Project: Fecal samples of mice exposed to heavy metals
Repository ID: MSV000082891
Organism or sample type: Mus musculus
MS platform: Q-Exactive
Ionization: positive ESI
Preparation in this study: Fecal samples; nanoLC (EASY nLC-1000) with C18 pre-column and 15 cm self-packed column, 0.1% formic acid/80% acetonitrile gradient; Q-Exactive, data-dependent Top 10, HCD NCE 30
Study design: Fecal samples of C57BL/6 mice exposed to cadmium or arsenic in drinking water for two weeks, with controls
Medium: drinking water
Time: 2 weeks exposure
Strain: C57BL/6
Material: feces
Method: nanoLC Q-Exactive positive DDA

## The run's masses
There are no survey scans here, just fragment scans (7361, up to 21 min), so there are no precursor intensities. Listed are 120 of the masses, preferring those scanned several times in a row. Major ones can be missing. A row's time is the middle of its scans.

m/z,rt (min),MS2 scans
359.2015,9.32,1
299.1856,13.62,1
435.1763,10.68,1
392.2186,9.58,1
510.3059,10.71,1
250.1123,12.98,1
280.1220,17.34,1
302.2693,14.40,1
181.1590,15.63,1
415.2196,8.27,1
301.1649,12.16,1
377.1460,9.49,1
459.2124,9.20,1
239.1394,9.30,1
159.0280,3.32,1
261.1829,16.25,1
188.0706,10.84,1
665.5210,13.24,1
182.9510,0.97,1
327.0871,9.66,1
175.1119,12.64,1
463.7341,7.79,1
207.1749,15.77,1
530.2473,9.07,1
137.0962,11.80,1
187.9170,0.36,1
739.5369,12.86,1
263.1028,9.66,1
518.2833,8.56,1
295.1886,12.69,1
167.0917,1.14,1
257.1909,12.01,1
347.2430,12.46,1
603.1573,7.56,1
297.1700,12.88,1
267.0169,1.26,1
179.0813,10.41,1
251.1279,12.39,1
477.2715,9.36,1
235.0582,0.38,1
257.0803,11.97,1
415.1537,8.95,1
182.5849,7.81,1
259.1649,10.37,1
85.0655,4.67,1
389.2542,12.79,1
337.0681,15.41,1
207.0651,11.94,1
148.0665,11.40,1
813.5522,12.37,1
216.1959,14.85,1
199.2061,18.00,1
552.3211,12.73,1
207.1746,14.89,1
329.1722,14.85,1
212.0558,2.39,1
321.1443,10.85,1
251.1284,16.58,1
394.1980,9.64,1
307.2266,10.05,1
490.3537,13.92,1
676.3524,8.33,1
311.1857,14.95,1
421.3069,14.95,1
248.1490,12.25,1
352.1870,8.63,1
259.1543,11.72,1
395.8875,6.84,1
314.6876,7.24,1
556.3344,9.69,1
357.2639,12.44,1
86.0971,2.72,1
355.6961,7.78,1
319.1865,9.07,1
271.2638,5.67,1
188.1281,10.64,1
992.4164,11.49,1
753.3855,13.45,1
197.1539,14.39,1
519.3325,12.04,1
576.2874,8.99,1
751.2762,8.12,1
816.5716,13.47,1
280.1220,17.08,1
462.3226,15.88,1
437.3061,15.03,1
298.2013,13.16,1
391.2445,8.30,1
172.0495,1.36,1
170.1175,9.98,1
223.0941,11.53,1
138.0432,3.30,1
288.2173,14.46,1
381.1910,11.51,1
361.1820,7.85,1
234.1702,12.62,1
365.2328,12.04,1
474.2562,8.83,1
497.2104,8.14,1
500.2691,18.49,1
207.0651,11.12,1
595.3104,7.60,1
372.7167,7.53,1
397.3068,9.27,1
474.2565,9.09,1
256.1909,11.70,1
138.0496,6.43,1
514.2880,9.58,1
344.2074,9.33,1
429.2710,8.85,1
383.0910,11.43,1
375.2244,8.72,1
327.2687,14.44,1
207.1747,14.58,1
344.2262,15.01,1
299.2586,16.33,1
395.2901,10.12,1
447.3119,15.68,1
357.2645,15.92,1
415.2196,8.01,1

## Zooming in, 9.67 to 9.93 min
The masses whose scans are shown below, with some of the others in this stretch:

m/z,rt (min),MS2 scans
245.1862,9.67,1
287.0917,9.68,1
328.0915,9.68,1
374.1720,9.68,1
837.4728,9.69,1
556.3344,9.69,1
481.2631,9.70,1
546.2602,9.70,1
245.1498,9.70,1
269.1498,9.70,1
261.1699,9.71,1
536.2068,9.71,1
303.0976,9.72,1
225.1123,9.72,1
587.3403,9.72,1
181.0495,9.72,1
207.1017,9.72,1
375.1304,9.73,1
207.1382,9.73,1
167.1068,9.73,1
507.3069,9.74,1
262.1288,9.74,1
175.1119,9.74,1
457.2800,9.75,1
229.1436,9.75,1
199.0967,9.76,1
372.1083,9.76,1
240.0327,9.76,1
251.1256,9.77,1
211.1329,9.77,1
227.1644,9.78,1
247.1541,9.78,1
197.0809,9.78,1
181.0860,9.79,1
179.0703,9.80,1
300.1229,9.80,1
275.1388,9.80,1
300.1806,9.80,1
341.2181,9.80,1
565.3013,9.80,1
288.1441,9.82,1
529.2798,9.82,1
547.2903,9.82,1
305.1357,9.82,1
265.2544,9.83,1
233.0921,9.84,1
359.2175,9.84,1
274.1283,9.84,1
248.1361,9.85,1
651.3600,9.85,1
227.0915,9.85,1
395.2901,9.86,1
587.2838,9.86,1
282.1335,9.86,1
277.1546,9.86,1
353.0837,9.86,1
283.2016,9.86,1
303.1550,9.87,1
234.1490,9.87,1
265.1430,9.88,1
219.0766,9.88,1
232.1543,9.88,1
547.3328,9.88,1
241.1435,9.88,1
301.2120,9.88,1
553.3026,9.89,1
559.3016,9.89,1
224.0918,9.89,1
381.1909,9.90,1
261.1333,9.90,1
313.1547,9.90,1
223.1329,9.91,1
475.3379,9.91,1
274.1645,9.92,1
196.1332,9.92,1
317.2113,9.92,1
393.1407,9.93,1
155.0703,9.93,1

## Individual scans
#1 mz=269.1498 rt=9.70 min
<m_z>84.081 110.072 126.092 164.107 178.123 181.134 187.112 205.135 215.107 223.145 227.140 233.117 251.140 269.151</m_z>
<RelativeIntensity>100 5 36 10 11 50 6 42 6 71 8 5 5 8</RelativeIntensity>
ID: Peaks explained: 223.145 C12H19N2O2+, 84.081 C5H10N+. C13H21N2O4+; most likely C13H20N2O4 as [M+H]+. No structure assigned. Likely class: Carboxylic acids and derivatives.
Structure candidates for C13H20N2O4 [M+H]+, most likely first: C#CCCC(=O)NCCCCC(NC(C)=O)C(=O)O (in silico) 15% | CC(=O)NC(CCCCNCc1ccco1)C(=O)O 4% | something else 81%

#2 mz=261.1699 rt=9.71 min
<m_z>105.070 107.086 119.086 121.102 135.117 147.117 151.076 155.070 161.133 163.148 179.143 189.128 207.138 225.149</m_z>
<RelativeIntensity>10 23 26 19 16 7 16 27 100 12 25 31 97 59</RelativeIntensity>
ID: C13H25O5+; most likely C13H24O5 as [M+H]+. No structure assigned.

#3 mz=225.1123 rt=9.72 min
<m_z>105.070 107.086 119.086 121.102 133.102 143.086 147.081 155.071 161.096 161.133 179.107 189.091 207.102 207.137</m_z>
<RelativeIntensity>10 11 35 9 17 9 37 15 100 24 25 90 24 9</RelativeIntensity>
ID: Assigned product ions: 207.102 C12H15O3+, 189.091 C12H13O2+, 179.107 C11H15O2+, 161.096 C11H13O+, 147.081 C10H11O+, 119.086 C9H11+. C12H17O4+; most likely C12H16O4 as [M+H]+. No structure assigned.

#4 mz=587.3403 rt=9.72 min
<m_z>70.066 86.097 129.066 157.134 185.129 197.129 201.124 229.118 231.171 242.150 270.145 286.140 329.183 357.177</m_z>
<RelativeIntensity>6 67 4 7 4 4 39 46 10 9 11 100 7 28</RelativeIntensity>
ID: Fragment formulas: 229.118 C10H17N2O4+, 86.097 C5H12N+. C26H47N6O9+; most likely C26H46N6O9 as [M+H]+. No structure assigned. Likely class: Carboxylic acids and derivatives.

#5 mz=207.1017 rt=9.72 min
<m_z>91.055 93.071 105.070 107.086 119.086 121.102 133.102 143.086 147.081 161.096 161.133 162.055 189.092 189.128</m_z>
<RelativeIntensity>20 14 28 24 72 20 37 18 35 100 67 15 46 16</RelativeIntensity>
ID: Assigned ions: 161.096 C11H13O+, 119.086 C9H11+. The ion is C12H15O3+.

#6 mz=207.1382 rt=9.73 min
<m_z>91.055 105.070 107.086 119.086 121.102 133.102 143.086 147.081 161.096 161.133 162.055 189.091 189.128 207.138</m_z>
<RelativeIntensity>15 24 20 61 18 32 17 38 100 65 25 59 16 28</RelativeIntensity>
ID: Assigned ions: 161.133 C12H17+, 161.096 C11H13O+, 147.081 C10H11O+, 119.086 C9H11+. The ion is C13H19O2+.

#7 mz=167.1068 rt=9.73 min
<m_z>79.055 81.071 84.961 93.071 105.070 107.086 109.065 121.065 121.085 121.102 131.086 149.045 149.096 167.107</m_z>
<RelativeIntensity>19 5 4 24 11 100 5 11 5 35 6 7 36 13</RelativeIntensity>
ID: Fragments: 149.096 C10H13O+, 121.102 C9H13+, 107.086 C8H11+, 93.071 C7H9+. The ion is C10H15O2+.

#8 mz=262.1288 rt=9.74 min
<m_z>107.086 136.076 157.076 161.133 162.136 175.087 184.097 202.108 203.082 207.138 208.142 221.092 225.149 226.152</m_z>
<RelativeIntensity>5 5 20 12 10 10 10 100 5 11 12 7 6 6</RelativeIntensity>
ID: Peaks explained: 202.108 C9H16NO4+, 184.097 C9H14NO3+, 136.076 C8H10NO+, 107.086 C8H11+. C11H20NO6+; most likely C11H19NO6 as [M+H]+. No structure assigned.

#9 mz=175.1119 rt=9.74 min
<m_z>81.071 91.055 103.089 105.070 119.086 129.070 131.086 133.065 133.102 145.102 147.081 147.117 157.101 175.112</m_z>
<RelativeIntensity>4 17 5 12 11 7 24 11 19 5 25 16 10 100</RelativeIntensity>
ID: Peaks explained: 147.117 C11H15+, 147.081 C10H11O+, 133.102 C10H13+, 131.086 C10H11+, 105.070 C8H9+, 91.055 C7H7+. The ion is C12H15O+.

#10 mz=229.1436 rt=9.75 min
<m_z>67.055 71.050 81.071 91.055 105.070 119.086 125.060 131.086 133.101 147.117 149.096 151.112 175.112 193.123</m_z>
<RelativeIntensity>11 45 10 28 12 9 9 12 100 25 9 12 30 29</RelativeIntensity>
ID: Fragments: 193.123 C12H17O2+, 175.112 C12H15O+, 133.101 C10H13+, 71.050 C4H7O+. C12H21O4+; most likely C12H20O4 as [M+H]+. No structure assigned.

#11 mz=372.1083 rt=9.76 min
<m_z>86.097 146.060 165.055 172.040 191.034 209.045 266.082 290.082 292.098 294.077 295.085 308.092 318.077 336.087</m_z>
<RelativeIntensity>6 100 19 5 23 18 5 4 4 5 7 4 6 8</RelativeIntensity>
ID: The ion is C19H18NO7+.

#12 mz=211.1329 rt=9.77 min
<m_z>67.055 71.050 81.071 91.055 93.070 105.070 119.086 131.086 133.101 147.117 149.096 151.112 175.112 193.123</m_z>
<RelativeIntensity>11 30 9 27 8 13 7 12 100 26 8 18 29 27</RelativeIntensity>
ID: Formula C12H18O3, ion [M+H]+. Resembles Jasmonic acid (CCC=CCC1C(=O)CCC1CC(=O)O) but not peak for peak; possibly an isomer. Belongs to Fatty Acyls.

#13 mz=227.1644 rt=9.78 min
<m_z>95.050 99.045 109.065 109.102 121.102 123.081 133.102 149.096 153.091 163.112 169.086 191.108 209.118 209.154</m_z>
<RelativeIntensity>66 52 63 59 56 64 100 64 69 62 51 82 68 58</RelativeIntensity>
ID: Assigned ions: 153.091 C9H13O2+, 149.096 C10H13O+, 133.102 C10H13+, 123.081 C8H11O+, 109.065 C7H9O+, 95.050 C6H7O+. C13H23O3+; most likely C13H22O3 as [M+H]+. No structure assigned.

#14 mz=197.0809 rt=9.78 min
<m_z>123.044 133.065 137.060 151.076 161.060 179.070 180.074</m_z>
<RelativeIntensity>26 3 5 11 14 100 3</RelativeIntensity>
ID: Peaks explained: 179.070 C10H11O3+, 161.060 C10H9O2+, 123.044 C7H7O2+. C10H13O4+; most likely C10H12O4 as [M+H]+. No structure assigned.

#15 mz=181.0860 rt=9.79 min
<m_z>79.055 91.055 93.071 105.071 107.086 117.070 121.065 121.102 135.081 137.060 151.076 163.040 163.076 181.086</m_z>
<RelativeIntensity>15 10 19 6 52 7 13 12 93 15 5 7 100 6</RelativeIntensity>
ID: Peaks explained: 163.076 C10H11O2+, 135.081 C9H11O+. The ion is C10H13O3+.

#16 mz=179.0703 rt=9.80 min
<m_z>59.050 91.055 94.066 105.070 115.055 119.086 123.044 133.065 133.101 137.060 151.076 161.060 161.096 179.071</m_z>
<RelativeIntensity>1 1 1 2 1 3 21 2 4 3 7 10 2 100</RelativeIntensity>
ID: Elutes with scan 14, and the two masses fit one molecule, C10H12O4, as [M+H]+ there and [M+H-H2O]+ here. The ion is then C10H11O3+.

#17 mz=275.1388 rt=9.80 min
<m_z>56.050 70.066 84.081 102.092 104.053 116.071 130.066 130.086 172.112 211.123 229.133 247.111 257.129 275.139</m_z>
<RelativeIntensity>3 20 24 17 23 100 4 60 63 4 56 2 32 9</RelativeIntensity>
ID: Fragment formulas: 172.112 C12H14N+, 130.086 C6H12NO2+, 116.071 C5H10NO2+. C15H19N2O3+; most likely C15H18N2O3 as [M+H]+. No structure assigned.
Structure candidates for C15H18N2O3 [M+H]+, most likely first: CC(C)C(NCC(=O)c1c[nH]c2ccccc12)C(=O)O (in silico) 12% | something else 88%

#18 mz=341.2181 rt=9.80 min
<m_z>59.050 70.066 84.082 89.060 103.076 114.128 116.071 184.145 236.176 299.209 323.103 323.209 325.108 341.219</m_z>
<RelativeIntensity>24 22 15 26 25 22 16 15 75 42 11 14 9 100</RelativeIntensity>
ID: Fragments: 299.209 C14H27N4O3+, 236.176 C13H22N3O+, 103.076 C5H11O2+, 59.050 C3H7O+. C16H29N4O4+; most likely C16H28N4O4 as [M+H]+. No structure assigned. Likely class: Carboxylic acids and derivatives.

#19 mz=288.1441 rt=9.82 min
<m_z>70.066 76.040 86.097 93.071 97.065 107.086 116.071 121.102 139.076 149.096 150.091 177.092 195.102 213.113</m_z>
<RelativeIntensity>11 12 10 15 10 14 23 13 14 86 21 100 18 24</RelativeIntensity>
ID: Assigned product ions: 213.113 C11H17O4+, 177.092 C11H13O2+, 149.096 C10H13O+. C13H22NO6+; most likely C13H21NO6 as [M+H]+. No structure assigned. Likely class: Carboxylic acids and derivatives.

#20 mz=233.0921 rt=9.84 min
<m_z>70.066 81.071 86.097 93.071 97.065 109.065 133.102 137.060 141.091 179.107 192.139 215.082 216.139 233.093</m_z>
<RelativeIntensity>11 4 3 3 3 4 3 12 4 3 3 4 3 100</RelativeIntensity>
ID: Assigned product ions: 215.082 C12H11N2O2+, 137.060 C8H9O2+, 109.065 C7H9O+, 70.066 C4H8N+. Best ion formula, uncertain: C12H13N2O3+.

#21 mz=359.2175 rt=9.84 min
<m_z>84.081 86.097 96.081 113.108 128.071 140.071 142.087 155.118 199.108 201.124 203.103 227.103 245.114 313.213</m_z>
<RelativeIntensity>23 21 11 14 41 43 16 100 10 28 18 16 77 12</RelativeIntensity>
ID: Fragment formulas: 245.114 C10H17N2O5+, 155.118 C8H15N2O+, 140.071 C7H10NO2+, 128.071 C6H10NO2+. C17H31N2O6+; most likely C17H30N2O6 as [M+H]+. No structure assigned. Likely class: Carboxylic acids and derivatives.

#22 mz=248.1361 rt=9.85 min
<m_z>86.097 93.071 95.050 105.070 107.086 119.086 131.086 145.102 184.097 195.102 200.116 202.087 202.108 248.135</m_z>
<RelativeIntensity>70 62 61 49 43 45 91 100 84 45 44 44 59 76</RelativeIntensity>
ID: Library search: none. No confident formula. Small ions: 119.086 C9H11+, 105.070 C8H9+, 95.050 C6H7O+, 93.071 C7H9+, 86.097 C5H12N+.

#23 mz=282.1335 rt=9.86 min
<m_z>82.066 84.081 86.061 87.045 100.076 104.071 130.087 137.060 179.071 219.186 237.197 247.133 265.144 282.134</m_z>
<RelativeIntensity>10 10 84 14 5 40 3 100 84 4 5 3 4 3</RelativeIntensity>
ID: Peaks explained: 179.071 C10H11O3+, 137.060 C8H9O2+, 104.071 C4H10NO2+, 87.045 C4H7O2+, 86.061 C4H8NO+, 82.066 C5H8N+. C14H20NO5+; most likely C14H19NO5 as [M+H]+. No structure assigned.
Structure candidates for C14H19NO5 [M+H]+, most likely first: COc1cc(CCC(=O)NCCCC(=O)O)ccc1O 48% | something else 52%

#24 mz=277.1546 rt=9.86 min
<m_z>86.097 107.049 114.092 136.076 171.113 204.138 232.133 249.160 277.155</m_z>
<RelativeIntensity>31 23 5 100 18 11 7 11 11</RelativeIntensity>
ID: Assigned product ions: 249.160 C14H21N2O2+, 204.138 C13H18NO+, 171.113 C8H15N2O2+, 136.076 C8H10NO+, 107.049 C7H7O+, 86.097 C5H12N+. Putatively Cyclo(Tyr-Leu) (C15H20N2O3, [M+H]+): CC(C)CC1NC(=O)C(Cc2ccc(O)cc2)NC1=O Stereochemistry is not determined. Class: Organic acids and derivatives > Carboxylic acids and derivatives.

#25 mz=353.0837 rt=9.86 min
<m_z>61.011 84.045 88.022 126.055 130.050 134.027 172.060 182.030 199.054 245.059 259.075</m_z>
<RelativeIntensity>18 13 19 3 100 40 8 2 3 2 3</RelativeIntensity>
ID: Peaks explained: 134.027 C4H8NO2S+, 130.050 C5H8NO3+, 88.022 C3H6NS+. Best ion formula, uncertain: C12H21N2O6S2+.
Structure candidates for C12H20N2O6S2 [M+H]+, most likely first: CSCSCC(NC(=O)CCC(NC(C)=O)C(=O)O)C(=O)O (in silico) 10% | something else 90%

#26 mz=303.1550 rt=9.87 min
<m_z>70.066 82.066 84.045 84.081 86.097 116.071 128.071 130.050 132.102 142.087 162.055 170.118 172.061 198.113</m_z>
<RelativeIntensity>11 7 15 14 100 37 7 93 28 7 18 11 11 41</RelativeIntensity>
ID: Peaks explained: 130.050 C5H8NO3+, 86.097 C5H12N+. C13H23N2O6+; most likely C13H22N2O6 as [M+H]+. No structure assigned. Likely class: Carboxylic acids and derivatives.
Structure candidates for C13H22N2O6 [M+H]+, most likely first: CC(=O)NC(CCC(=O)NC(CC(C)C)C(=O)O)C(=O)O (in silico) 19% | something else 81%

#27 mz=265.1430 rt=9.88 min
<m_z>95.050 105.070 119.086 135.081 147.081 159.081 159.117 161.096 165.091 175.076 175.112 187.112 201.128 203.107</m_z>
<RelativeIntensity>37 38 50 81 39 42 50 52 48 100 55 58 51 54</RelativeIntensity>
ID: Fragment formulas: 187.112 C13H15O+, 175.112 C12H15O+, 175.076 C11H11O2+, 135.081 C9H11O+. The ion is C15H21O4+.

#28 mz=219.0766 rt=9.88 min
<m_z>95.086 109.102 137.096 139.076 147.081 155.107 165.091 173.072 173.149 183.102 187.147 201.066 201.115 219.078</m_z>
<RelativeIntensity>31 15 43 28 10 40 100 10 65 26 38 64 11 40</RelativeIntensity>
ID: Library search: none. No confident formula. Mass differences fit H2O to 201.066. Small ions: 109.102 C8H13+, 95.086 C7H11+.

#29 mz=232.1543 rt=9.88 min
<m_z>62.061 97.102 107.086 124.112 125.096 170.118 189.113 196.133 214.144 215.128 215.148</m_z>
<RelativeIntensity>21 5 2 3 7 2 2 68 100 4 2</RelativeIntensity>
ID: Assigned ions: 214.144 C11H20NO3+, 196.133 C11H18NO2+, 125.096 C8H13O+, 62.061 C2H8NO+. The ion is C11H22NO4+. Likely class: Hydroxy acids and derivatives.

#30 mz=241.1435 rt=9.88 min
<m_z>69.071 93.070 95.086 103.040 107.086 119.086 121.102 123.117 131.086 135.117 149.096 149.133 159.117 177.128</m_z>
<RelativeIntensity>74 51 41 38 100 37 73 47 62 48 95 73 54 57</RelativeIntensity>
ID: Fragment formulas: 149.096 C10H13O+, 107.086 C8H11+. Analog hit: 5-(6-Methyl-6-hydroxyheptyl)furan-2(5H)-one | CC(C)(O)CCCCCC1C=CC(=O)O1 | [M+H-H2O]+ | delta +46.0055 | +CH2O2. That gives C13H21O4+. The formula is firmer than the structure.

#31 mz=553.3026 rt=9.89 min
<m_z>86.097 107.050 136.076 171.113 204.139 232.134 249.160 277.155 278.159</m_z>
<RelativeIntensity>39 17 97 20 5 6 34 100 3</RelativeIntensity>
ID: Comes out with scan 24, and the two masses fit one molecule, C15H20N2O3, as [M+H]+ there and [2M+H]+ here. That would make the ion C30H41N4O6+.

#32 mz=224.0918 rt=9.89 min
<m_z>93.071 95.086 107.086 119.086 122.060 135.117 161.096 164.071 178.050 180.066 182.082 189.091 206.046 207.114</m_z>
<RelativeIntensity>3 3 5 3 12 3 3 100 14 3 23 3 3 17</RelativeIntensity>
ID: C11H14NO4+; most likely C11H13NO4 as [M+H]+. No structure assigned. Likely class: Phenylpropanoic acids.
Structure candidates for C11H13NO4 [M+H]+, most likely first: 3-(3-acetamido-4-hydroxyphenyl)propanoic acid, CC(=O)Nc1cc(CCC(=O)O)ccc1O 25% | something else 75%

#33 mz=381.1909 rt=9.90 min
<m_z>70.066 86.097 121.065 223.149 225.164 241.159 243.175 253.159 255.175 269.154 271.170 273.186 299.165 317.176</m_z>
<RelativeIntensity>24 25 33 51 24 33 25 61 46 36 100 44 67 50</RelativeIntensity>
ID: Fragment formulas: 299.165 C19H23O3+, 271.170 C18H23O2+, 253.159 C18H21O+, 223.149 C17H19+. C20H29O7+ fits the precursor's mass; [M+H]+ of C20H28O7. Structure not assigned.

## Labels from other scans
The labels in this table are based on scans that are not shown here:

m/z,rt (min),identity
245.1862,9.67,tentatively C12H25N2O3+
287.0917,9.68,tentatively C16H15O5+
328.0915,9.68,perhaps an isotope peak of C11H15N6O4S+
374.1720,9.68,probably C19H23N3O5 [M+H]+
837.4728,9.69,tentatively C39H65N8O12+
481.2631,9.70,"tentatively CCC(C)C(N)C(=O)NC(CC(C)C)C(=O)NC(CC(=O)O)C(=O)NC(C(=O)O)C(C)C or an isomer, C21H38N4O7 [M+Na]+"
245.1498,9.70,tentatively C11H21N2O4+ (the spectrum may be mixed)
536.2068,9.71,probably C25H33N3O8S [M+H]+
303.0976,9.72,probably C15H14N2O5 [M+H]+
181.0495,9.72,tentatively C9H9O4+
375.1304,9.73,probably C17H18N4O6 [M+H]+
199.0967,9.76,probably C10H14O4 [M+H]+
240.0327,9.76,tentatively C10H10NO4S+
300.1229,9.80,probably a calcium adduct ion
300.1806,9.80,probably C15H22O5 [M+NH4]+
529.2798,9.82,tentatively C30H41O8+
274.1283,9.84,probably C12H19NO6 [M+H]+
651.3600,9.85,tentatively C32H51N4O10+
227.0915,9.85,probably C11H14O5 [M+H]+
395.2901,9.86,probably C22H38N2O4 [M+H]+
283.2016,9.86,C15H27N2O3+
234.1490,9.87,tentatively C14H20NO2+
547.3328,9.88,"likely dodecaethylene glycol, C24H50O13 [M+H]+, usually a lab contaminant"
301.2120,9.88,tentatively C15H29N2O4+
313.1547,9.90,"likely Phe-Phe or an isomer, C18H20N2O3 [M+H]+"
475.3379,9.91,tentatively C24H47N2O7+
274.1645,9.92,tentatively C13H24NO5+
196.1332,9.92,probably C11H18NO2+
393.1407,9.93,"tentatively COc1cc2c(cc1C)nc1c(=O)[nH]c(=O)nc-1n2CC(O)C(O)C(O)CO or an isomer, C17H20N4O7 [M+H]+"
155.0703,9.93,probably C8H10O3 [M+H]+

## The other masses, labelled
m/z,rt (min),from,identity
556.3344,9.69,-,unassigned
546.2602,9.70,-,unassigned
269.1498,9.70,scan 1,probably C13H20N2O4 [M+H]+
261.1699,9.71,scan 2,probably C13H24O5 [M+H]+
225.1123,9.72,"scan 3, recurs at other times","probably C12H16O4 [M+H]+ (perhaps background, or a peak's tail)"
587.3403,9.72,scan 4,probably C26H46N6O9 [M+H]+
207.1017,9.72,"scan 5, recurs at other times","C12H15O3+ (perhaps background, or a peak's tail)"
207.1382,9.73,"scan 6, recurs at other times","C13H19O2+ (perhaps background, or a peak's tail)"
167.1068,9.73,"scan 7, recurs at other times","C10H15O2+ (perhaps background, or a peak's tail)"
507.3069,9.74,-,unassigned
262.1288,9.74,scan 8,probably C11H19NO6 [M+H]+
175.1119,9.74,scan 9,C12H15O+
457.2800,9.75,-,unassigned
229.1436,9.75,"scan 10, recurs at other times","probably C12H20O4 [M+H]+ (perhaps background, or a peak's tail)"
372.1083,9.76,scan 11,C19H18NO7+
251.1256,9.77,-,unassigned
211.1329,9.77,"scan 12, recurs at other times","tentatively Jasmonic acid or an isomer, C12H18O3 [M+H]+ (perhaps background, or a peak's tail)"
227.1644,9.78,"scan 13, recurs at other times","probably C13H22O3 [M+H]+ (perhaps background, or a peak's tail)"
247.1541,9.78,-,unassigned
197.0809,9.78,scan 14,probably C10H12O4 [M+H]+
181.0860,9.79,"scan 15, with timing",probably [M+H-H2O]+ of the molecule that gives 199.0967 (C10H14O4)
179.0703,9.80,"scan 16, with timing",probably [M+H-H2O]+ of the molecule that gives 197.0809 (C10H12O4)
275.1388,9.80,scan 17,probably C15H18N2O3 [M+H]+
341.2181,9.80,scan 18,probably C16H28N4O4 [M+H]+
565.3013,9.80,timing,probably [2M+H]+ of the molecule that gives 300.1806 (C15H22O5)
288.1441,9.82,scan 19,probably C13H21NO6 [M+H]+
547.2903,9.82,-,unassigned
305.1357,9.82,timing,probably [M+Na]+ of the molecule that gives 300.1806 (C15H22O5)
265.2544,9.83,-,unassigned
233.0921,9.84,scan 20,tentatively C12H13N2O3+
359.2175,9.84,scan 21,probably C17H30N2O6 [M+H]+
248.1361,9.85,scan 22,unassigned
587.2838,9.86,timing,probably [2M+Na]+ of the molecule that gives 300.1806 (C15H22O5)
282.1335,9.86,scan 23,probably C14H19NO5 [M+H]+
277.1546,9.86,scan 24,"putatively Cyclo(Tyr-Leu) or an isomer, C15H20N2O3 [M+H]+"
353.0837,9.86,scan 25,tentatively C12H21N2O6S2+
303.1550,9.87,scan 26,probably C13H22N2O6 [M+H]+
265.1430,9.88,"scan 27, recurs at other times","C15H21O4+ (perhaps background, or a peak's tail)"
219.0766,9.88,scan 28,unassigned
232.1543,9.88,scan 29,C11H22NO4+
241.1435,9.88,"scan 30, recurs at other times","C13H21O4+ (perhaps background, or a peak's tail)"
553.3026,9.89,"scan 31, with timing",probably [2M+H]+ of the molecule that gives 277.1546 (putatively Cyclo(Tyr-Leu) or an isomer)
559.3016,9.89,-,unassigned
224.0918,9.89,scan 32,probably C11H13NO4 [M+H]+
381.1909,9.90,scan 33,probably C20H28O7 [M+H]+
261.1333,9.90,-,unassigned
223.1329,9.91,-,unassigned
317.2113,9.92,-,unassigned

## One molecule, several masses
- At 9.76 min, 2 masses probably come from one molecule, C10H14O4: 199.0967 [M+H]+ and 181.0860 [M+H-H2O]+.
- At 9.78 min, 2 masses probably come from one molecule, C10H12O4: 197.0809 [M+H]+ and 179.0703 [M+H-H2O]+.
- At 9.80 min, 4 masses probably come from one molecule, C15H22O5: 300.1806 [M+NH4]+, 305.1357 [M+Na]+, 565.3013 [2M+H]+ and 587.2838 [2M+Na]+.
- At 9.86 min, 2 masses probably come from one molecule, putatively Cyclo(Tyr-Leu) or an isomer (C15H20N2O3): 277.1546 [M+H]+ and 553.3026 [2M+H]+.